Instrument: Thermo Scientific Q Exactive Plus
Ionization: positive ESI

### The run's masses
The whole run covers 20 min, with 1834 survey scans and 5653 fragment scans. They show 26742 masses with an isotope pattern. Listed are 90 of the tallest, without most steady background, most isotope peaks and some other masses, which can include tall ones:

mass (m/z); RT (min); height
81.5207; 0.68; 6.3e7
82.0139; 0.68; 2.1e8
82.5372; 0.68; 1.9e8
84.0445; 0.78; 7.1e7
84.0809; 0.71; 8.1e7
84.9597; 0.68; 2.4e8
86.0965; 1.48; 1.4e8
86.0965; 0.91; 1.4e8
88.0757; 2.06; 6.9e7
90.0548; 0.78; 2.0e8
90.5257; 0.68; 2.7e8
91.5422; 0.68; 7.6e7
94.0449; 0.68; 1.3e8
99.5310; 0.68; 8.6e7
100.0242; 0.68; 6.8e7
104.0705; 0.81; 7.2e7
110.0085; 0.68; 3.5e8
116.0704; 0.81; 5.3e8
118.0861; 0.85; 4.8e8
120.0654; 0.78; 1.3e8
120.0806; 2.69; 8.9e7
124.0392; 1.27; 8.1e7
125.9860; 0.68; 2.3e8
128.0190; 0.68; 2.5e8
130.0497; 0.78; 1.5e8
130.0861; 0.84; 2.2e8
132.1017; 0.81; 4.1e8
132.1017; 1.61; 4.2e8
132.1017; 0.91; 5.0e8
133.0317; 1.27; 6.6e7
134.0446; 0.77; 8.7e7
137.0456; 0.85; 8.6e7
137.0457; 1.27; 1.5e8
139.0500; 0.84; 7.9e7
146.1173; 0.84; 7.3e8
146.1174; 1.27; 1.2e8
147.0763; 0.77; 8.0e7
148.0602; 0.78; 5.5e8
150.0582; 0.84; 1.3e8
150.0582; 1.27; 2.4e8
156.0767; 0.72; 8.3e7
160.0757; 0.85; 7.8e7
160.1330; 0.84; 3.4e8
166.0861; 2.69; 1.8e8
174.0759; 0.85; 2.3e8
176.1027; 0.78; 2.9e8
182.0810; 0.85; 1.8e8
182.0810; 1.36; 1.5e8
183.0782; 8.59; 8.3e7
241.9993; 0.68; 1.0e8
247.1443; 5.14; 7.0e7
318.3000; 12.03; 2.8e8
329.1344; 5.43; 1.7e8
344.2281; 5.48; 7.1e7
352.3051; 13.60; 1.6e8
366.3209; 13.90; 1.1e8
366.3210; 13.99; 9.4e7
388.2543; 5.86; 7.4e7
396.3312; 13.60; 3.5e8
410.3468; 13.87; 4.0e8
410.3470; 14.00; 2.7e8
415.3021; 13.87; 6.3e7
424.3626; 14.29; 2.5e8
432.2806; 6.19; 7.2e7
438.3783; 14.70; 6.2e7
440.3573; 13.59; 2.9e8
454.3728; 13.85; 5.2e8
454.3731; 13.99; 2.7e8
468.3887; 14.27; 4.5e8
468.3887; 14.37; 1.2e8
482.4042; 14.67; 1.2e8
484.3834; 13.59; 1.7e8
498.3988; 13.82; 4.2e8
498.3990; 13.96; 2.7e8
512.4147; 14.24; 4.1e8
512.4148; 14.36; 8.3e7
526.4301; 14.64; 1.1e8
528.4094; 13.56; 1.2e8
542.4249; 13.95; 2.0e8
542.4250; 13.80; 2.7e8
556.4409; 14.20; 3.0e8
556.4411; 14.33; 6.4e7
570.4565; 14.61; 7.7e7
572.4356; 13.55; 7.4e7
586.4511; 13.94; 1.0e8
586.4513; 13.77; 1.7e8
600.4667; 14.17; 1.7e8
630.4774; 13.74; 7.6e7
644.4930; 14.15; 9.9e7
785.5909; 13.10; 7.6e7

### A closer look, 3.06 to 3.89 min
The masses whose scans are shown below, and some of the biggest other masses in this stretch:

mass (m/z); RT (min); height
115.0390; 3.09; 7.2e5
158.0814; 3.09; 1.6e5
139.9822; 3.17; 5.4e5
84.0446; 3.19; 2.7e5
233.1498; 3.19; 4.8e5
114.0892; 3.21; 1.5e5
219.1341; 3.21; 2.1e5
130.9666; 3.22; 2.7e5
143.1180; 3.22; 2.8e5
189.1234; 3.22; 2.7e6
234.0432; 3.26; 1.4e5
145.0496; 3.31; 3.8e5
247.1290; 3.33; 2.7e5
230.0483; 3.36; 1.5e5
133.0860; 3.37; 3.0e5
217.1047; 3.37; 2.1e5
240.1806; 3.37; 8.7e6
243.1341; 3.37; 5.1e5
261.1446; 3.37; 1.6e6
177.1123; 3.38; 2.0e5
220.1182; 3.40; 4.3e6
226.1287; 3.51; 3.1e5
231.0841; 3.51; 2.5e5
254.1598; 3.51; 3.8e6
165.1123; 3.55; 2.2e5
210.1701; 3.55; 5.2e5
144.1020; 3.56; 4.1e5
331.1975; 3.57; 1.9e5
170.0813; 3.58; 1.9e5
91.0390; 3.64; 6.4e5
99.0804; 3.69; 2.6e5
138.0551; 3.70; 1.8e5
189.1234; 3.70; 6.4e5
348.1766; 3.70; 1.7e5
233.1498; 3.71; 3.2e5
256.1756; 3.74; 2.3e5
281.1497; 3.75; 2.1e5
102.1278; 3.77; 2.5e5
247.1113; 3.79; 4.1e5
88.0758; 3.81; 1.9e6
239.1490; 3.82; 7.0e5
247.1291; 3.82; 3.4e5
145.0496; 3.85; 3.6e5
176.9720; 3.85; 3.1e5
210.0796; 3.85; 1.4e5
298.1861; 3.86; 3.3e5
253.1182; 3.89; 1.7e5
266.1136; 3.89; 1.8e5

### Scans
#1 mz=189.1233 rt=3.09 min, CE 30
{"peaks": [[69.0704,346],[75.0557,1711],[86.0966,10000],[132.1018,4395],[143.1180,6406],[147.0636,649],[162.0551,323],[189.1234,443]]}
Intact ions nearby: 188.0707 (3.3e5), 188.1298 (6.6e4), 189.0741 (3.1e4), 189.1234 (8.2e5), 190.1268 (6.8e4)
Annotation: Likely formula C8H16N2O3 ([M+H]+, ion C8H17N2O3+). Likely class: Carboxylic acids and derivatives.
Chance of each structure for C8H16N2O3 [M+H]+: Gly-Ile, CCC(C)C(NC(=O)CN)C(=O)O (0.15); Gly-Leu, CC(C)CC(NC(=O)CN)C(=O)O (0.12); not listed (0.73)

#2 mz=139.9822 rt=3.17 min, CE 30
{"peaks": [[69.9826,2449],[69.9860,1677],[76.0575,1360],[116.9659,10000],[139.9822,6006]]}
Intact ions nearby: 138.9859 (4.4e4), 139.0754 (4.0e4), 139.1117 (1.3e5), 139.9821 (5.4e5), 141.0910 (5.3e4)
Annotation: Likely inorganic or metal-containing ion.

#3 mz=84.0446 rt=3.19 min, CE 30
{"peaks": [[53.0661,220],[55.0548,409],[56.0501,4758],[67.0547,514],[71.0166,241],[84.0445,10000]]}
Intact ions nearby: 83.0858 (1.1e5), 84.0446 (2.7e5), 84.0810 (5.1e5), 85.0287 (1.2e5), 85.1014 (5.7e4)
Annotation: Likely formula C4H5NO ([M+H]+, ion C4H6NO+). The spectrum may be mixed.

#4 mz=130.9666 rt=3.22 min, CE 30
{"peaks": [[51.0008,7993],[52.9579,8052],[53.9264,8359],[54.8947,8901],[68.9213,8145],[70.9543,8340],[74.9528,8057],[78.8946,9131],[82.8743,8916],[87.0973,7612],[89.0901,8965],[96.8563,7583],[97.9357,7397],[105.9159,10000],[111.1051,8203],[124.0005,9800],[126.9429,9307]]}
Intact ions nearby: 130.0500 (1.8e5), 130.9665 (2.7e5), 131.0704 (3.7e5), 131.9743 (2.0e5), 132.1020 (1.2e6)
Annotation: Likely inorganic or metal-containing ion. The spectrum may be mixed.

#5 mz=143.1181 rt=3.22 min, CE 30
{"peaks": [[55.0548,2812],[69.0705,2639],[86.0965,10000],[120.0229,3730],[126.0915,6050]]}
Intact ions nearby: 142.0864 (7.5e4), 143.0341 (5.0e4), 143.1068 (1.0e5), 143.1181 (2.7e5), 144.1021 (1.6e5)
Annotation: Comes out with scan 1, which has this ion among its fragments, so it may be a piece broken off in the ion source. Going by this scan only: Ion formula C7H15N2O+; adduct and structure open.

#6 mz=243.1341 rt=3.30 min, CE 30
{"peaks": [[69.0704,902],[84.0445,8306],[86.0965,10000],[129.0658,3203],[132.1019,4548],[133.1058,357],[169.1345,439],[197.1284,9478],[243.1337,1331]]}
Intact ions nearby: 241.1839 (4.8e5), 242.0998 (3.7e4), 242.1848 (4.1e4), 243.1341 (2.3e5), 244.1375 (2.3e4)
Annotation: Ion formula C11H19N2O4+; adduct and structure open. Likely class: Carboxylic acids and derivatives.

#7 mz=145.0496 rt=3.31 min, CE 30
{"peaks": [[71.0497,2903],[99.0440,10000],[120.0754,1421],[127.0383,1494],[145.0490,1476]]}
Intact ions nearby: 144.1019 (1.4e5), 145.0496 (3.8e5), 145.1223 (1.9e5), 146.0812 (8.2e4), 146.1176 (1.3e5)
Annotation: Ion formula C6H9O4+; adduct and structure open.

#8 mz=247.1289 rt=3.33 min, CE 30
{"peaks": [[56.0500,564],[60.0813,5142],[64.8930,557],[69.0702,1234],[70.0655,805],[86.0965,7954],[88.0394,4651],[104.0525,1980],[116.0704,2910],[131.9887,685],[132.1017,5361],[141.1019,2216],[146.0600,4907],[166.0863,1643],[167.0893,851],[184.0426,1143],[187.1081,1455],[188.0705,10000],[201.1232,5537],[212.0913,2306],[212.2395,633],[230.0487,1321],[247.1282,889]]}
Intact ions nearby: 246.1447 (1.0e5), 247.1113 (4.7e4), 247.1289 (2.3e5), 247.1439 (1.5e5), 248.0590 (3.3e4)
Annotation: Likely formula C10H18N2O5 ([M+H]+, ion C10H19N2O5+). Likely class: Carboxylic acids and derivatives.

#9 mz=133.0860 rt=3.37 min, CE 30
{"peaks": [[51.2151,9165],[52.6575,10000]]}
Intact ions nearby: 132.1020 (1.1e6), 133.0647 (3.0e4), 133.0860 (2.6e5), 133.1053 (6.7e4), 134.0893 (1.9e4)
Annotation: Ion formula probably C6H13O3+. A better scan would help confirm this. Some main peaks are unassigned, so the spectrum may be mixed.

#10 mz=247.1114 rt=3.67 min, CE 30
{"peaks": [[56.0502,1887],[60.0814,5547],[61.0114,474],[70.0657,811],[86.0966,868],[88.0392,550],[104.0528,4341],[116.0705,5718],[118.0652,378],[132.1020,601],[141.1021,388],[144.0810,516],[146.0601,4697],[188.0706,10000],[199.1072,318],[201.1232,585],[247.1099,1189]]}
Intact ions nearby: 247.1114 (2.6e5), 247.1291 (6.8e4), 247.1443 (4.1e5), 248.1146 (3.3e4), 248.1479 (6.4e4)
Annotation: Ion formula C10H19N2O3S+; adduct and structure open. Likely class: Carboxylic acids and derivatives. A better scan would help confirm this. The spectrum may be mixed.

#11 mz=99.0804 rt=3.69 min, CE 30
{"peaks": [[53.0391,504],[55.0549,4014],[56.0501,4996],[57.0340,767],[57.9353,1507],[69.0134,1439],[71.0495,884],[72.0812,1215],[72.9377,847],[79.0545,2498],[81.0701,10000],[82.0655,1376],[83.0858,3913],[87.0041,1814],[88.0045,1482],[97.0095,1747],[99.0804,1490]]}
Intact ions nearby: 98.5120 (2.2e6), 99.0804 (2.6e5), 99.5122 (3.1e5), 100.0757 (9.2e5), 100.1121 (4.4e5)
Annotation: Likely formula C6H10O ([M+H]+, ion C6H11O+). The spectrum may be mixed.

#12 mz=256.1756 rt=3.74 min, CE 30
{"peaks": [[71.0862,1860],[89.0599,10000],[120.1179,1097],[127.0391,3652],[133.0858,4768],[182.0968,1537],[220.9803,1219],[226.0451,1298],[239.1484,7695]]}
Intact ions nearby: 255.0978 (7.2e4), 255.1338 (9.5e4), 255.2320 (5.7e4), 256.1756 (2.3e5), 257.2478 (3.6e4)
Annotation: Likely pentaethylene glycol, OCCOCCOCCOCCOCCO (C10H22O6, [M+NH4]+). Likely class: Organooxygen compounds.
Chance of each structure for C10H22O6 [M+NH4]+: pentaethylene glycol, OCCOCCOCCOCCOCCO (0.86); not listed (0.14)

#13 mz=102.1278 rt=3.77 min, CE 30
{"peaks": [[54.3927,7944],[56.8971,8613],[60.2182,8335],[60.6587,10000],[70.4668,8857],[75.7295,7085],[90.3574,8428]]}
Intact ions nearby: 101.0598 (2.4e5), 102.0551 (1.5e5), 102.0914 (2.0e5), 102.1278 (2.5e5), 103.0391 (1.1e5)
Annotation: Ion formula probably C6H16N+. A better scan would help confirm this. Some main peaks are unassigned, so the spectrum may be mixed. The spectrum may be mixed.

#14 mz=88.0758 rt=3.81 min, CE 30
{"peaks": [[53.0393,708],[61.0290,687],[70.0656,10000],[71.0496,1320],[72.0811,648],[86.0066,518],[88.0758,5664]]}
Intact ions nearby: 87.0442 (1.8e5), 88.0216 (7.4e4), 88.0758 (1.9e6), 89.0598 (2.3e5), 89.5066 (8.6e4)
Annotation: Likely formula C4H9NO ([M+H]+, ion C4H10NO+).
Chance of each structure for C4H9NO [M+H]+: 3-iminobutan-2-ol, CC(=N)C(C)O (0.13); 4-iminobutan-2-ol, CC(O)CC=N (0.08); 4-iminobutan-1-ol, N=CCCCO (0.05); not listed (0.74)

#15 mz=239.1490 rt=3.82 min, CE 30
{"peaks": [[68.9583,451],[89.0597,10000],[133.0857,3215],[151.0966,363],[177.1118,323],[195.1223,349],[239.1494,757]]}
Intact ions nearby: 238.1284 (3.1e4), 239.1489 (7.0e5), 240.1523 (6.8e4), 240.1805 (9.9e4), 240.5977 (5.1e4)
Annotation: Likely pentaethylene glycol, OCCOCCOCCOCCOCCO (C10H22O6, [M+H]+). Likely class: Organooxygen compounds.
Chance of each structure for C10H22O6 [M+H]+: pentaethylene glycol, OCCOCCOCCOCCOCCO (0.88); not listed (0.12)

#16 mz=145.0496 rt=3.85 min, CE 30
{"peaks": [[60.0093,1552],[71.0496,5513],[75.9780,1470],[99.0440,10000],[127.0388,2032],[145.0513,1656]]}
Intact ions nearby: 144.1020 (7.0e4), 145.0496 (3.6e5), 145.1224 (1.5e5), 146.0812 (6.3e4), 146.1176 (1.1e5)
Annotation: Ion formula C6H9O4+; adduct and structure open.

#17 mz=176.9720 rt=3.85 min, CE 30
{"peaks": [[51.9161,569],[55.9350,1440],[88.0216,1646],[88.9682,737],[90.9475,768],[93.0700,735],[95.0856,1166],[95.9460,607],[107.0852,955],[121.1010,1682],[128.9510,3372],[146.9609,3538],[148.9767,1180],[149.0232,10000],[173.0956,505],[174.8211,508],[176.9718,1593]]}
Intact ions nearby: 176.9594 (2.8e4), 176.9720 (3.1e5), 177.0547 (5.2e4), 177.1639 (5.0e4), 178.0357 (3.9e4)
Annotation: Likely inorganic or metal-containing ion.

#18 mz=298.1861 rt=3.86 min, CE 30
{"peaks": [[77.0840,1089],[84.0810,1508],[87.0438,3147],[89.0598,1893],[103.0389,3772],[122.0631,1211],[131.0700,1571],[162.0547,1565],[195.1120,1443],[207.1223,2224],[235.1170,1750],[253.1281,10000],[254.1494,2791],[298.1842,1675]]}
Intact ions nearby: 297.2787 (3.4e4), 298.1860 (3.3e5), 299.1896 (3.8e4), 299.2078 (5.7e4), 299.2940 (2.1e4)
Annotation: Ion formula C12H28NO7+; adduct and structure open.

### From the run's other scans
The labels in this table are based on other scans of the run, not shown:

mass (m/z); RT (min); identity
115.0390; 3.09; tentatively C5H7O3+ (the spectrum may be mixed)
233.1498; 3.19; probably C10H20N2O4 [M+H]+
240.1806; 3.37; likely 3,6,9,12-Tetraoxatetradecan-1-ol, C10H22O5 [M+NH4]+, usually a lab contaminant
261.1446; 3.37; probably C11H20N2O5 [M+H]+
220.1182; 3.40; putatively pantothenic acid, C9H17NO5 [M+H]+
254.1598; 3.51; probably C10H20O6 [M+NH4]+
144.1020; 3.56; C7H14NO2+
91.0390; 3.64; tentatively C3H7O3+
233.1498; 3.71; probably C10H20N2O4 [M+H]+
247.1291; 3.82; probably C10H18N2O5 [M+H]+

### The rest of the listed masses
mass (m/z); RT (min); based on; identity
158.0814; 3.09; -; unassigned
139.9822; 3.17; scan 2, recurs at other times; probably an inorganic or metal-containing ion (perhaps background, or a peak's tail)
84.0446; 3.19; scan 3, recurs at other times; probably C4H5NO [M+H]+ (the spectrum may be mixed) (perhaps background, or a peak's tail)
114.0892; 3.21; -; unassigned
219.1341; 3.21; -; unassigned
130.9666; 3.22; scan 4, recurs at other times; probably an inorganic or metal-containing ion (perhaps background, or a peak's tail)
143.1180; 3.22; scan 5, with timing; C7H15N2O+, probably an in-source fragment of the molecule that gives 189.1234 (C8H16N2O3)
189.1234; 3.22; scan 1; probably C8H16N2O3 [M+H]+
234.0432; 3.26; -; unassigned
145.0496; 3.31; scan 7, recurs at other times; C6H9O4+ (perhaps background, or a peak's tail)
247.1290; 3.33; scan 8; probably C10H18N2O5 [M+H]+
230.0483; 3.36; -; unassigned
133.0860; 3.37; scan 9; tentatively C6H13O3+ (the spectrum may be mixed)
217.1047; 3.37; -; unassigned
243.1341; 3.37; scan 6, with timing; probably [M+H-H2O]+ of the molecule that gives 261.1446 (C11H20N2O5)
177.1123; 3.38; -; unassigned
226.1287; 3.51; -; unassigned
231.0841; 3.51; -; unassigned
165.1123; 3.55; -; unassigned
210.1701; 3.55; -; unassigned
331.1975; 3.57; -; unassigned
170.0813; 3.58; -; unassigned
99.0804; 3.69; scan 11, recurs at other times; probably C6H10O [M+H]+ (the spectrum may be mixed) (perhaps background, or a peak's tail)
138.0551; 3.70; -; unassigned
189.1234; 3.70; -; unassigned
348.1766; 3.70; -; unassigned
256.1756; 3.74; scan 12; likely pentaethylene glycol, C10H22O6 [M+NH4]+, usually a lab contaminant
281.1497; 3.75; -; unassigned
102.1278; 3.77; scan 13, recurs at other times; tentatively C6H16N+ (the spectrum may be mixed) (perhaps background, or a peak's tail)
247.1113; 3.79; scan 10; probably C10H19N2O3S+ (the spectrum may be mixed)
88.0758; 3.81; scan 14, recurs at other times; probably C4H9NO [M+H]+ (perhaps background, or a peak's tail)
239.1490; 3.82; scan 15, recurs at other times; likely pentaethylene glycol, C10H22O6 [M+H]+, usually a lab contaminant (perhaps background, or a peak's tail)
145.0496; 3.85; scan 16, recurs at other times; C6H9O4+ (perhaps background, or a peak's tail)
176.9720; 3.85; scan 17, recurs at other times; probably an inorganic or metal-containing ion (perhaps background, or a peak's tail)
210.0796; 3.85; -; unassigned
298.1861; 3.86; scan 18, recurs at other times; C12H28NO7+ (perhaps background, or a peak's tail)
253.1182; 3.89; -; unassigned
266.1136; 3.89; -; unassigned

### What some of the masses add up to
- At 3.22 min, 2 masses probably come from one molecule, C8H16N2O3: 189.1234 [M+H]+ and 143.1180 fragment.
- At 3.37 min, 2 masses probably come from one molecule, C11H20N2O5: 261.1446 [M+H]+ and 243.1341 [M+H-H2O]+.